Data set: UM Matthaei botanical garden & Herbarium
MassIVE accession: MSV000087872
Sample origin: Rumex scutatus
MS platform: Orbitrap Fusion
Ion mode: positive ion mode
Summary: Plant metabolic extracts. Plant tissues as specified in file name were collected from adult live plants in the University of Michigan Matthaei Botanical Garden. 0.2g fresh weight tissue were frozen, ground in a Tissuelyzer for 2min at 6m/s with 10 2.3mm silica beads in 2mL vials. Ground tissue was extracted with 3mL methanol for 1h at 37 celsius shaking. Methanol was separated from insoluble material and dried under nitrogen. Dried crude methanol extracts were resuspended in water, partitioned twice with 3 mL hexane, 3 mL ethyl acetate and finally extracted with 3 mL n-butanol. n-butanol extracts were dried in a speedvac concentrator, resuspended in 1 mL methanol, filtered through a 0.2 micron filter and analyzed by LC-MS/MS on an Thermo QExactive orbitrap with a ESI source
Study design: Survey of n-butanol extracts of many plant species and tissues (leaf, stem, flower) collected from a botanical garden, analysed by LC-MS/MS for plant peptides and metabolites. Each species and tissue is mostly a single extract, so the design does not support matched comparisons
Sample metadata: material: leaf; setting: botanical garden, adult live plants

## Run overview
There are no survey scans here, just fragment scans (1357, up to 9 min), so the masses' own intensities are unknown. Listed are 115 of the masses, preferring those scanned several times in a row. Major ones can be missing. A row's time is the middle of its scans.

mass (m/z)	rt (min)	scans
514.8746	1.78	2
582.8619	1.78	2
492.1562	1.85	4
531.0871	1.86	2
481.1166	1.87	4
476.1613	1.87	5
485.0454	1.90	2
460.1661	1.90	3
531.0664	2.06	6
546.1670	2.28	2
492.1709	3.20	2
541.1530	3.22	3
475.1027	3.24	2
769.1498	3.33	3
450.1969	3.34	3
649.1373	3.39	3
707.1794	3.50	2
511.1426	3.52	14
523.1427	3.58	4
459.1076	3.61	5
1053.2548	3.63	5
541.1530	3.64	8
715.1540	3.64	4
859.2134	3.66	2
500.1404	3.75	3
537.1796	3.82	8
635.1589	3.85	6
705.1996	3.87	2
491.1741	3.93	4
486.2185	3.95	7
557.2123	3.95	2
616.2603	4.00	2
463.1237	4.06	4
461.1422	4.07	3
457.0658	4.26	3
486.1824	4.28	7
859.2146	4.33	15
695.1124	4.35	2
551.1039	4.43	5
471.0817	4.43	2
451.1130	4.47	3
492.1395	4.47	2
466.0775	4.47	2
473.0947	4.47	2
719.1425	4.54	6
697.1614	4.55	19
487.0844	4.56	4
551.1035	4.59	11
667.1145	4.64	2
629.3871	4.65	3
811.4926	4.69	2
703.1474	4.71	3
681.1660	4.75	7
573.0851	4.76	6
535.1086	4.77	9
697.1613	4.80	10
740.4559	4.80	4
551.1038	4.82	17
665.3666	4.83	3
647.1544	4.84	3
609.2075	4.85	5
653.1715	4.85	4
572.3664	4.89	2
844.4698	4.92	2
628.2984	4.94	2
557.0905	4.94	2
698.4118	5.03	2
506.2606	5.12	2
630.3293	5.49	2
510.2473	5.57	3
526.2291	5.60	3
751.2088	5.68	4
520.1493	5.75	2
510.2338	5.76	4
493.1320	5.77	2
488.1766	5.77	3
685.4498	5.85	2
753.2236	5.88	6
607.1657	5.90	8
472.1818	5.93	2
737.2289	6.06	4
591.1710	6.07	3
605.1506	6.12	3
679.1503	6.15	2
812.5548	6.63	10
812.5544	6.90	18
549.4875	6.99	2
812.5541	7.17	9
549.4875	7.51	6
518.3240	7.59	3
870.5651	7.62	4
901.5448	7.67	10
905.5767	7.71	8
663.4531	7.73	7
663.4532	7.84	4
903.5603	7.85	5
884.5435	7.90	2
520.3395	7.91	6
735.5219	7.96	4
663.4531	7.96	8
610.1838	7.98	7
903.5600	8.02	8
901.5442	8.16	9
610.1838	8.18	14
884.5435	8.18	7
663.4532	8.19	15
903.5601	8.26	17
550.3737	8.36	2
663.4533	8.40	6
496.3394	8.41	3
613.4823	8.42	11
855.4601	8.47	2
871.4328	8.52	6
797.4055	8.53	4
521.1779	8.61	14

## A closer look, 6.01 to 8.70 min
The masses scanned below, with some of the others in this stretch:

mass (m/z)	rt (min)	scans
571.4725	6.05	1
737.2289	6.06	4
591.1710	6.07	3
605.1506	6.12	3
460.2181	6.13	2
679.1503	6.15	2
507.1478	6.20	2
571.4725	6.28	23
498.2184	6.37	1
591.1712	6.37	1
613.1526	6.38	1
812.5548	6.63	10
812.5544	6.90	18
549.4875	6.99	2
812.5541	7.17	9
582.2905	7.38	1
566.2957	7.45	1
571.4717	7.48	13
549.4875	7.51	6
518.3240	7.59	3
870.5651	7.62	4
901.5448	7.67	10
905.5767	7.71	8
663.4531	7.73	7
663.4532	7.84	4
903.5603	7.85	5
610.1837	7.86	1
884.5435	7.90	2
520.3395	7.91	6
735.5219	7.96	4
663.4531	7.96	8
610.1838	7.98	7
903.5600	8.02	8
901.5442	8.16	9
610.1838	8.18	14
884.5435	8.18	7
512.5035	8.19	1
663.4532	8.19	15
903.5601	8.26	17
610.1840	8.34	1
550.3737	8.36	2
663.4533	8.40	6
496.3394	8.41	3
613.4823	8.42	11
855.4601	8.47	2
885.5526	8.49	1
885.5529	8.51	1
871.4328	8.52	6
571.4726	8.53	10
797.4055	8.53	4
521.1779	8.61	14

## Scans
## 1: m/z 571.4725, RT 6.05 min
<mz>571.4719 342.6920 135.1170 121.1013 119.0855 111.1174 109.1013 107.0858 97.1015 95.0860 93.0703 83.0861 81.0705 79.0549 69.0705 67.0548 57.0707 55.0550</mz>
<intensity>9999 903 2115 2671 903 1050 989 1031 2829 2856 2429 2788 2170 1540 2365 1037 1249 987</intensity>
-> Ion formula probably C37H63O4+.
Fragment ions: 55.0550: C4H7+ | 57.0707: C4H9+ | 67.0548: C5H7+ | 69.0705: C5H9+ | 79.0549: C6H7+ | 81.0705: C6H9+ | 83.0861: C6H11+ | 93.0703: C7H9+ | 95.0860: C7H11+ | 97.1015: C7H13+ | 107.0858: C8H11+ | 109.1013: C8H13+ | 111.1174: C8H15+ | 119.0855: C9H11+ | 121.1013: C9H13+ | 135.1170: C10H15+ | 571.4719: C37H63O4+ precursor

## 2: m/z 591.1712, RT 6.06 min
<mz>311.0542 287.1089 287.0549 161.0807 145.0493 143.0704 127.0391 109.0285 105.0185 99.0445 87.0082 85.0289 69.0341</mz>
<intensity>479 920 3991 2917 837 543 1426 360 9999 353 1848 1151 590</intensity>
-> The ion is C28H31O14+. Likely class: Flavonoids.
Fragment ions: 69.0341: C4H5O+ | 85.0289: C4H5O2+ | 87.0082: C3H3O3+ | 105.0185: C3H5O4+ | 127.0391: C6H7O3+ | 143.0704: C7H11O3+ | 145.0493: C6H9O4+ | 161.0807: C7H13O4+ | 287.0549: C15H11O6+ | 311.0542: C17H11O6+

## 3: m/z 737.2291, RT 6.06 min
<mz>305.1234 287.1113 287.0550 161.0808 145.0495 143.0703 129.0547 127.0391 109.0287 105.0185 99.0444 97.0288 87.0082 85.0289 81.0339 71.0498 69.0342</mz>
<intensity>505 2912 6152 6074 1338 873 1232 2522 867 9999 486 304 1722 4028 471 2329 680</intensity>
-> The ion is C34H41O18+. Likely class: Flavonoids.
Fragment ions: 69.0342: C4H5O+ | 71.0498: C4H7O+ | 81.0339: C5H5O+ | 85.0289: C4H5O2+ | 87.0082: C3H3O3+ | 99.0444: C5H7O2+ | 105.0185: C3H5O4+ | 109.0287: C6H5O2+ | 127.0391: C6H7O3+ | 129.0547: C6H9O3+ | 143.0703: C7H11O3+ | 145.0495: C6H9O4+ | 161.0808: C7H13O4+ | 287.0550: C15H11O6+ | 287.1113: C13H19O7+ | 305.1234: C13H21O8+

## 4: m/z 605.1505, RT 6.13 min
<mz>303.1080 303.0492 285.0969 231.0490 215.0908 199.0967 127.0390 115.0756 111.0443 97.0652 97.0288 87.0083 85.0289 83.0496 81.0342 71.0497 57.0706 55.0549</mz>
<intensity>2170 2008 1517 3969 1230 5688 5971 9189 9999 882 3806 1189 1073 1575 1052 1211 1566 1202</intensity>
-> Ion formula probably C28H29O15+.
Fragment ions: 55.0549: C4H7+ | 57.0706: C4H9+ | 71.0497: C4H7O+ | 81.0342: C5H5O+ | 83.0496: C5H7O+ | 85.0289: C4H5O2+ | 87.0083: C3H3O3+ | 97.0288: C5H5O2+ | 97.0652: C6H9O+ | 111.0443: C6H7O2+ | 115.0756: C6H11O2+ | 127.0390: C6H7O3+ | 199.0967: C10H15O4+ | 215.0908: C10H15O5+ | 231.0490: C9H11O7+ | 285.0969: C13H17O7+ | 303.0492: C15H11O7+ | 303.1080: C13H19O8+

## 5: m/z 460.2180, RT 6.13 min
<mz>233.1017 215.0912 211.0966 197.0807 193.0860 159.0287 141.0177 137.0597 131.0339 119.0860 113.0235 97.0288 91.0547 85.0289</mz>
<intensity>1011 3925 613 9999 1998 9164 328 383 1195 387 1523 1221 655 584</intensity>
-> C21H34NO10+; most likely C21H30O10 as [M+NH4]+. No structure assigned.
Fragment ions: 85.0289: C4H5O2+ | 91.0547: C7H7+ | 97.0288: C5H5O2+ | 113.0235: C5H5O3+ | 131.0339: C5H7O4+ | 159.0287: C6H7O5+ | 193.0860: C11H13O3+ | 197.0807: C10H13O4+ | 211.0966: C11H15O4+ | 215.0912: C10H15O5+ | 233.1017: C10H17O6+

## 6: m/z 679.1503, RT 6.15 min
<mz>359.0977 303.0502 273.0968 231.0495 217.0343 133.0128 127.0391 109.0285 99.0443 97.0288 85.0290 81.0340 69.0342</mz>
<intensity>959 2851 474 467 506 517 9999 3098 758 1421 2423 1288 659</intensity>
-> Best formula C30H30O18 as [M+H]+; not identified further.
Fragment ions: 69.0342: C4H5O+ | 81.0340: C5H5O+ | 85.0290: C4H5O2+ | 97.0288: C5H5O2+ | 99.0443: C5H7O2+ | 109.0285: C6H5O2+ | 127.0391: C6H7O3+ | 133.0128: C4H5O5+ | 217.0343: C8H9O7+ | 231.0495: C9H11O7+ | 273.0968: C12H17O7+ | 303.0502: C15H11O7+ | 359.0977: C15H19O10+

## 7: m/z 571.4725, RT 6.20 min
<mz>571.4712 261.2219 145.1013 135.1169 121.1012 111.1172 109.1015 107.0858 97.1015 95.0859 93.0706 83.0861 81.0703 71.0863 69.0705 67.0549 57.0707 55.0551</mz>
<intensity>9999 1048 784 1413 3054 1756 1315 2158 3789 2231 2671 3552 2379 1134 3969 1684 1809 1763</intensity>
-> The ion is C37H63O4+. Likely class: Glycerolipids.
Fragment ions: 55.0551: C4H7+ | 57.0707: C4H9+ | 67.0549: C5H7+ | 69.0705: C5H9+ | 71.0863: C5H11+ | 81.0703: C6H9+ | 83.0861: C6H11+ | 93.0706: C7H9+ | 95.0859: C7H11+ | 97.1015: C7H13+ | 107.0858: C8H11+ | 109.1015: C8H13+ | 111.1172: C8H15+ | 121.1012: C9H13+ | 135.1169: C10H15+ | 145.1013: C11H13+ | 261.2219: C18H29O+ | 571.4712: C37H63O4+ precursor

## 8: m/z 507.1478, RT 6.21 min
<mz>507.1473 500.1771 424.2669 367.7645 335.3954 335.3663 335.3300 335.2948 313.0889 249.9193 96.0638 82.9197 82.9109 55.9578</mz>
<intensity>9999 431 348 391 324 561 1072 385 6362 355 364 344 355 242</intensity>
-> Ion formula probably C22H28NaO12+.
Fragment ions: 313.0889: C12H18NaO8+ | 507.1473: C22H28NaO12+ precursor

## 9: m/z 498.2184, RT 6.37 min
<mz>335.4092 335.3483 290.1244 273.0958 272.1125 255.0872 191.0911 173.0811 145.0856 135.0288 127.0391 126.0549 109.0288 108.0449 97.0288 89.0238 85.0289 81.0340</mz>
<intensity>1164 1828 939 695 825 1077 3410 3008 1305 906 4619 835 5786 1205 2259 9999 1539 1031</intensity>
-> Ion formula probably C20H36NO13+.
Fragment ions: 81.0340: C5H5O+ | 85.0289: C4H5O2+ | 89.0238: C3H5O3+ | 97.0288: C5H5O2+ | 109.0288: C6H5O2+ | 127.0391: C6H7O3+ | 135.0288: C4H7O5+ | 145.0856: C7H13O3+ | 173.0811: C8H13O4+ | 191.0911: C8H15O5+ | 255.0872: C12H15O6+ | 272.1125: C12H18NO6+ | 273.0958: C12H17O7+ | 290.1244: C12H20NO7+

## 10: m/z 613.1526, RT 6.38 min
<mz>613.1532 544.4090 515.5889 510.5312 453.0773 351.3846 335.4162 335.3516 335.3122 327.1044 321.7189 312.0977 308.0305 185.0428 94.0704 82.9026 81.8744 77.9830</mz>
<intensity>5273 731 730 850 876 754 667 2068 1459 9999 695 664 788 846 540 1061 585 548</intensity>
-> Ion formula probably C28H30NaO14+.
Fragment ions: 185.0428: C6H10NaO5+ | 327.1044: C13H20NaO8+ | 453.0773: C21H18NaO10+ | 613.1532: C28H30NaO14+ precursor

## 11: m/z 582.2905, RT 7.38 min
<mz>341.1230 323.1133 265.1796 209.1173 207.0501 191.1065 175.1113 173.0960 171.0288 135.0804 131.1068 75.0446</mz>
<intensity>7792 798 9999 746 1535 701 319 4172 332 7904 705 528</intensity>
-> Ion formula probably C29H44NO11+. This ion alone may not settle the call.
Fragment ions: 75.0446: C3H7O2+ | 131.1068: C7H15O2+ | 135.0804: C9H11O+ | 173.0960: C12H13O+ | 191.1065: C12H15O2+ | 207.0501: C7H11O7+ | 209.1173: C12H17O3+ | 265.1796: C16H25O3+ | 323.1133: C16H19O7+ | 341.1230: C16H21O8+

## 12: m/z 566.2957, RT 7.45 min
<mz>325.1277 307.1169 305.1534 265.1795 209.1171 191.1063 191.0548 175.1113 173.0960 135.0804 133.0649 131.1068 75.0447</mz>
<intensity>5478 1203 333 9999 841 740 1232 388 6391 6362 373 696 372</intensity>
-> C29H44NO10+; most likely C29H40O10 as [M+NH4]+. No structure assigned. Likely class: Benzene and substituted derivatives.
Fragment ions: 131.1068: C7H15O2+ | 135.0804: C9H11O+ | 173.0960: C12H13O+ | 191.0548: C7H11O6+ | 191.1063: C12H15O2+ | 209.1171: C12H17O3+ | 265.1795: C16H25O3+ | 307.1169: C16H19O6+ | 325.1277: C16H21O7+

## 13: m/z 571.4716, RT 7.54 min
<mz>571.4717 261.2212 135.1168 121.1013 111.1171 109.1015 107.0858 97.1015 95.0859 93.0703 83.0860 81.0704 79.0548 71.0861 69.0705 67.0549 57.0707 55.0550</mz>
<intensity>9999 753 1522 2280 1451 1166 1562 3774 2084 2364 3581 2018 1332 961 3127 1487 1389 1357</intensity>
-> The ion is C35H64NaO4+. This ion alone may not settle the call.
Fragment ions: 55.0550: C4H7+ | 57.0707: C4H9+ | 67.0549: C5H7+ | 69.0705: C5H9+ | 71.0861: C5H11+ | 79.0548: C6H7+ | 81.0704: C6H9+ | 83.0860: C6H11+ | 93.0703: C7H9+ | 95.0859: C7H11+ | 97.1015: C7H13+ | 107.0858: C8H11+ | 109.1015: C8H13+ | 111.1171: C8H15+ | 121.1013: C9H13+ | 135.1168: C10H15+ | 261.2212: C18H29O+ | 571.4717: C35H64NaO4+ precursor

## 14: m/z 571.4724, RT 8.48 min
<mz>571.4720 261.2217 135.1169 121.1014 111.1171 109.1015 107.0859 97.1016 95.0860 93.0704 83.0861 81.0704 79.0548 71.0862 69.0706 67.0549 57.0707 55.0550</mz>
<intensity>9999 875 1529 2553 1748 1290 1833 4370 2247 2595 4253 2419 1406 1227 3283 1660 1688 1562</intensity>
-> Ion formula probably C37H63O4+.
Fragment ions: 55.0550: C4H7+ | 57.0707: C4H9+ | 67.0549: C5H7+ | 69.0706: C5H9+ | 71.0862: C5H11+ | 79.0548: C6H7+ | 81.0704: C6H9+ | 83.0861: C6H11+ | 93.0704: C7H9+ | 95.0860: C7H11+ | 97.1016: C7H13+ | 107.0859: C8H11+ | 109.1015: C8H13+ | 111.1171: C8H15+ | 121.1014: C9H13+ | 135.1169: C10H15+ | 261.2217: C18H29O+ | 571.4720: C37H63O4+ precursor

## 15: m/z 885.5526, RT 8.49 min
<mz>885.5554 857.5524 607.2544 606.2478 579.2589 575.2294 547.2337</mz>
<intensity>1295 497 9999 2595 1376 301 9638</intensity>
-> [M+H]+ of C55H72N4O6; a weak lead is Pheophytin-b, C=Cc1c(C)c2cc3nc(c4c5[nH]c(cc6nc(cc1[nH]2)C(C=O)=C6CC)c(C)c5C(=O)C4C(=O)OC)C(CCC(=O)OCC=C(C)CCCC(C)CCCC(C)CCCC(C)C)C3C or something close to it. Likely class: Tetrapyrroles and derivatives.
Fragment ions: 547.2337: C33H31N4O4+ | 579.2589: C34H35N4O5+ | 606.2478: C35H34N4O6+• | 607.2544: C35H35N4O6+ | 885.5554: C55H73N4O6+ precursor

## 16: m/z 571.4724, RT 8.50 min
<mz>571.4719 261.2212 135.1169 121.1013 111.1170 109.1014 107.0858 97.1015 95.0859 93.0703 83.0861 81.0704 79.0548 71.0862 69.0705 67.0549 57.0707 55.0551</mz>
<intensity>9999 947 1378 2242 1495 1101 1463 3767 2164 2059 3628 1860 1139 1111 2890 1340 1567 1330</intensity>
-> Ion formula probably C37H63O4+.
Fragment ions: 55.0551: C4H7+ | 57.0707: C4H9+ | 67.0549: C5H7+ | 69.0705: C5H9+ | 71.0862: C5H11+ | 79.0548: C6H7+ | 81.0704: C6H9+ | 83.0861: C6H11+ | 93.0703: C7H9+ | 95.0859: C7H11+ | 97.1015: C7H13+ | 107.0858: C8H11+ | 109.1014: C8H13+ | 111.1170: C8H15+ | 121.1013: C9H13+ | 135.1169: C10H15+ | 261.2212: C18H29O+ | 571.4719: C37H63O4+ precursor

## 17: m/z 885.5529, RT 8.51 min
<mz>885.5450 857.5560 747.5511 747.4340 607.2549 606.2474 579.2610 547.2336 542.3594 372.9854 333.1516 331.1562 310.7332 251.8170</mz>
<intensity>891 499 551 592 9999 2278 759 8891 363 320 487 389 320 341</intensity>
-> [M+H]+ of C55H72N4O6; a weak lead is Pheophytin-b, C=Cc1c(C)c2cc3nc(c4c5[nH]c(cc6nc(cc1[nH]2)C(C=O)=C6CC)c(C)c5C(=O)C4C(=O)OC)C(CCC(=O)OCC=C(C)CCCC(C)CCCC(C)CCCC(C)C)C3C or something close to it. Likely class: Tetrapyrroles and derivatives.
Fragment ions: 547.2336: C33H31N4O4+ | 579.2610: C34H35N4O5+ | 606.2474: C35H34N4O6+• | 607.2549: C35H35N4O6+ | 747.4340: C47H59N2O6+ | 857.5560: C54H73N4O5+ loss of CO | 885.5450: C55H73N4O6+ precursor

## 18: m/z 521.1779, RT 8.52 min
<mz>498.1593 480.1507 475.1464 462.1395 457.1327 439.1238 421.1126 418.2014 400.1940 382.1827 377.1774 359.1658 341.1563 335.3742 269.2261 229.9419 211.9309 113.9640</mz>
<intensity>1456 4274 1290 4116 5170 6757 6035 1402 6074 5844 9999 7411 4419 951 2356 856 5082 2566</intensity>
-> Ranked ion formulas (unconfirmed): C25H33N2O6S2+, score 0.14. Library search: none.

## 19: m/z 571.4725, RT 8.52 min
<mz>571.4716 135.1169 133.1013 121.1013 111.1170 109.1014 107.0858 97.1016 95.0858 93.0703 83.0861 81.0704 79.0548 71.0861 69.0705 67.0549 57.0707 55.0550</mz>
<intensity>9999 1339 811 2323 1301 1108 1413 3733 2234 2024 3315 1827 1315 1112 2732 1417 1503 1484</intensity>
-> Ion formula probably C37H63O4+.
Fragment ions: 55.0550: C4H7+ | 57.0707: C4H9+ | 67.0549: C5H7+ | 69.0705: C5H9+ | 71.0861: C5H11+ | 79.0548: C6H7+ | 81.0704: C6H9+ | 83.0861: C6H11+ | 93.0703: C7H9+ | 95.0858: C7H11+ | 97.1016: C7H13+ | 107.0858: C8H11+ | 109.1014: C8H13+ | 111.1170: C8H15+ | 121.1013: C9H13+ | 133.1013: C10H13+ | 135.1169: C10H15+ | 571.4716: C37H63O4+ precursor

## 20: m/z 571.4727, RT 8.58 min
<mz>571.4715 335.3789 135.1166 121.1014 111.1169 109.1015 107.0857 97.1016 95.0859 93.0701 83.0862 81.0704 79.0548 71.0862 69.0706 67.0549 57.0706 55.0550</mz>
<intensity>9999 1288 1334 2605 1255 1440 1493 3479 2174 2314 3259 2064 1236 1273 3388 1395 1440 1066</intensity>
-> Ion formula probably C37H63O4+.
Fragment ions: 55.0550: C4H7+ | 57.0706: C4H9+ | 67.0549: C5H7+ | 69.0706: C5H9+ | 71.0862: C5H11+ | 79.0548: C6H7+ | 81.0704: C6H9+ | 83.0862: C6H11+ | 93.0701: C7H9+ | 95.0859: C7H11+ | 97.1016: C7H13+ | 107.0857: C8H11+ | 109.1015: C8H13+ | 111.1169: C8H15+ | 121.1014: C9H13+ | 135.1166: C10H15+ | 571.4715: C37H63O4+ precursor

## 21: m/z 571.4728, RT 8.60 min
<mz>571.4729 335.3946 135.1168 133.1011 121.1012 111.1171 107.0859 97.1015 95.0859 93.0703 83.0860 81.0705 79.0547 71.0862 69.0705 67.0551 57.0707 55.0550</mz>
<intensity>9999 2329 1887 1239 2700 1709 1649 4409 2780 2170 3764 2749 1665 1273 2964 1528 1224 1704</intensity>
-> Ion formula probably C37H63O4+.
Fragment ions: 55.0550: C4H7+ | 57.0707: C4H9+ | 67.0551: C5H7+ | 69.0705: C5H9+ | 71.0862: C5H11+ | 79.0547: C6H7+ | 81.0705: C6H9+ | 83.0860: C6H11+ | 93.0703: C7H9+ | 95.0859: C7H11+ | 97.1015: C7H13+ | 107.0859: C8H11+ | 111.1171: C8H15+ | 121.1012: C9H13+ | 133.1011: C10H13+ | 135.1168: C10H15+ | 571.4729: C37H63O4+ precursor

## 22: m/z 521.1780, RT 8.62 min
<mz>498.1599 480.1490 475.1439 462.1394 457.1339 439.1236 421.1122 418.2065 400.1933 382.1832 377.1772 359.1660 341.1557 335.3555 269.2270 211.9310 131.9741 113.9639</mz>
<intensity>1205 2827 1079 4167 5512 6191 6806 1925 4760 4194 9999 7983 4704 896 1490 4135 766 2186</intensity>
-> Ranked ion formulas (unconfirmed): C25H33N2O6S2+, score 0.25. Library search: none.

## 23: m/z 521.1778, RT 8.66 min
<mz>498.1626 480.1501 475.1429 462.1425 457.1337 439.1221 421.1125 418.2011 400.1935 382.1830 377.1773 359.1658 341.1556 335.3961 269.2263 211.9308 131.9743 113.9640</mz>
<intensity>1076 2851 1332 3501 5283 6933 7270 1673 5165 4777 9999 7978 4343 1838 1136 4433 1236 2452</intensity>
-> No formula scored well. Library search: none.

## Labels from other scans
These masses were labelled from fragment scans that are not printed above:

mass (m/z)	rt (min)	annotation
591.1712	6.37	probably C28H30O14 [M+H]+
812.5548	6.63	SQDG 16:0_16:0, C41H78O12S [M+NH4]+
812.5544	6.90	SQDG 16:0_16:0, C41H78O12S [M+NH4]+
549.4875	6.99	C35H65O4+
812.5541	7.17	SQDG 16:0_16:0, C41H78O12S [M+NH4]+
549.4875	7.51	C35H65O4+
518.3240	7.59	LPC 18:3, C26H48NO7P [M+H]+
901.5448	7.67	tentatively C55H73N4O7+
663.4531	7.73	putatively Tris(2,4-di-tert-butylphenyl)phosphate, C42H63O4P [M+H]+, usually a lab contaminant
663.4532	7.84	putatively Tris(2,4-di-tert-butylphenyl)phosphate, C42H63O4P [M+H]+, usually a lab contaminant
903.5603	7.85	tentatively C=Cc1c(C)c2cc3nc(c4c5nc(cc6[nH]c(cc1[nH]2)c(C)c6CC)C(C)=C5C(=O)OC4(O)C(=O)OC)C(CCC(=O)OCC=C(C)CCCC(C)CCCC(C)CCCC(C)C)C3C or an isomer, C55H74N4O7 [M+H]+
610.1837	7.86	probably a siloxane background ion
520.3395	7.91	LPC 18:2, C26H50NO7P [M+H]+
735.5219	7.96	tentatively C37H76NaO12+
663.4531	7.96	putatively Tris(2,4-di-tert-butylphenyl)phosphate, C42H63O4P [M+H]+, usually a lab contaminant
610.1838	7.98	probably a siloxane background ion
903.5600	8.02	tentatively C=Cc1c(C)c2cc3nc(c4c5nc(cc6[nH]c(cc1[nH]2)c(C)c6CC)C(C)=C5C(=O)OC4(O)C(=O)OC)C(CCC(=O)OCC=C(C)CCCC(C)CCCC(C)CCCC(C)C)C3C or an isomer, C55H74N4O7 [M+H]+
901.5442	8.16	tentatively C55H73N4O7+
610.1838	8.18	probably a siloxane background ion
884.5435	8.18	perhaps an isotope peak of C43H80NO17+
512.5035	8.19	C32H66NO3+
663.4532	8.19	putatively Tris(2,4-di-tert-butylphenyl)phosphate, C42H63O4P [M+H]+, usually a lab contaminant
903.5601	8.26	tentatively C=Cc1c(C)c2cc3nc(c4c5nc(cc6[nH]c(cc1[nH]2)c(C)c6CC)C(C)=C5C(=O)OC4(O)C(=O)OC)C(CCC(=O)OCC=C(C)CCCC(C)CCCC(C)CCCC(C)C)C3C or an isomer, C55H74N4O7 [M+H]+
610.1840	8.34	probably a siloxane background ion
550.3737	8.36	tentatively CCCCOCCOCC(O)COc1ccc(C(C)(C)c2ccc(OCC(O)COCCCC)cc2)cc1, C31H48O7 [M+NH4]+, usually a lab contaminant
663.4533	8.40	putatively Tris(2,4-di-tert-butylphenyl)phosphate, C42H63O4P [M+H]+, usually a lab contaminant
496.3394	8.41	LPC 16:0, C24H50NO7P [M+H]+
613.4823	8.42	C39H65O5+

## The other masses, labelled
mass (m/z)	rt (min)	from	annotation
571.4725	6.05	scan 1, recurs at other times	tentatively C37H63O4+ (perhaps background, or a peak's tail)
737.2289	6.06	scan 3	C34H41O18+
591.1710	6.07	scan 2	C28H31O14+
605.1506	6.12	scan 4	tentatively C28H29O15+
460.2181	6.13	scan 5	probably C21H30O10 [M+NH4]+
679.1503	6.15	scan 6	probably C30H30O18 [M+H]+
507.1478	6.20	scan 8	tentatively C22H28NaO12+
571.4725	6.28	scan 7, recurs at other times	C37H63O4+ (perhaps background, or a peak's tail)
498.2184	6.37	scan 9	tentatively C20H36NO13+
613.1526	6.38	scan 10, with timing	probably [M+Na]+ of the molecule that gives 591.1712 (C28H30O14)
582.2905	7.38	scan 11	tentatively C29H44NO11+
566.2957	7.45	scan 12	probably C29H40O10 [M+NH4]+
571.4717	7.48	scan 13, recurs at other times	probably C35H64NaO4+ (perhaps background, or a peak's tail)
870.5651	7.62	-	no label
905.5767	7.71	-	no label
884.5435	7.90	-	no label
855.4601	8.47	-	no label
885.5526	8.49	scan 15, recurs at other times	tentatively Pheophytin-b or an isomer, C55H72N4O6 [M+H]+ (perhaps background, or a peak's tail)
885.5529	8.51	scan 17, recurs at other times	tentatively Pheophytin-b or an isomer, C55H72N4O6 [M+H]+ (perhaps background, or a peak's tail)
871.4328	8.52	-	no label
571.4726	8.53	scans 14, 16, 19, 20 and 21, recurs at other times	tentatively C37H63O4+ (perhaps background, or a peak's tail)
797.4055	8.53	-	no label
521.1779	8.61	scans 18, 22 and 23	no label

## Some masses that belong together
- At 6.37 min, 2 masses probably come from one molecule, C28H30O14: 591.1712 [M+H]+ and 613.1526 [M+Na]+.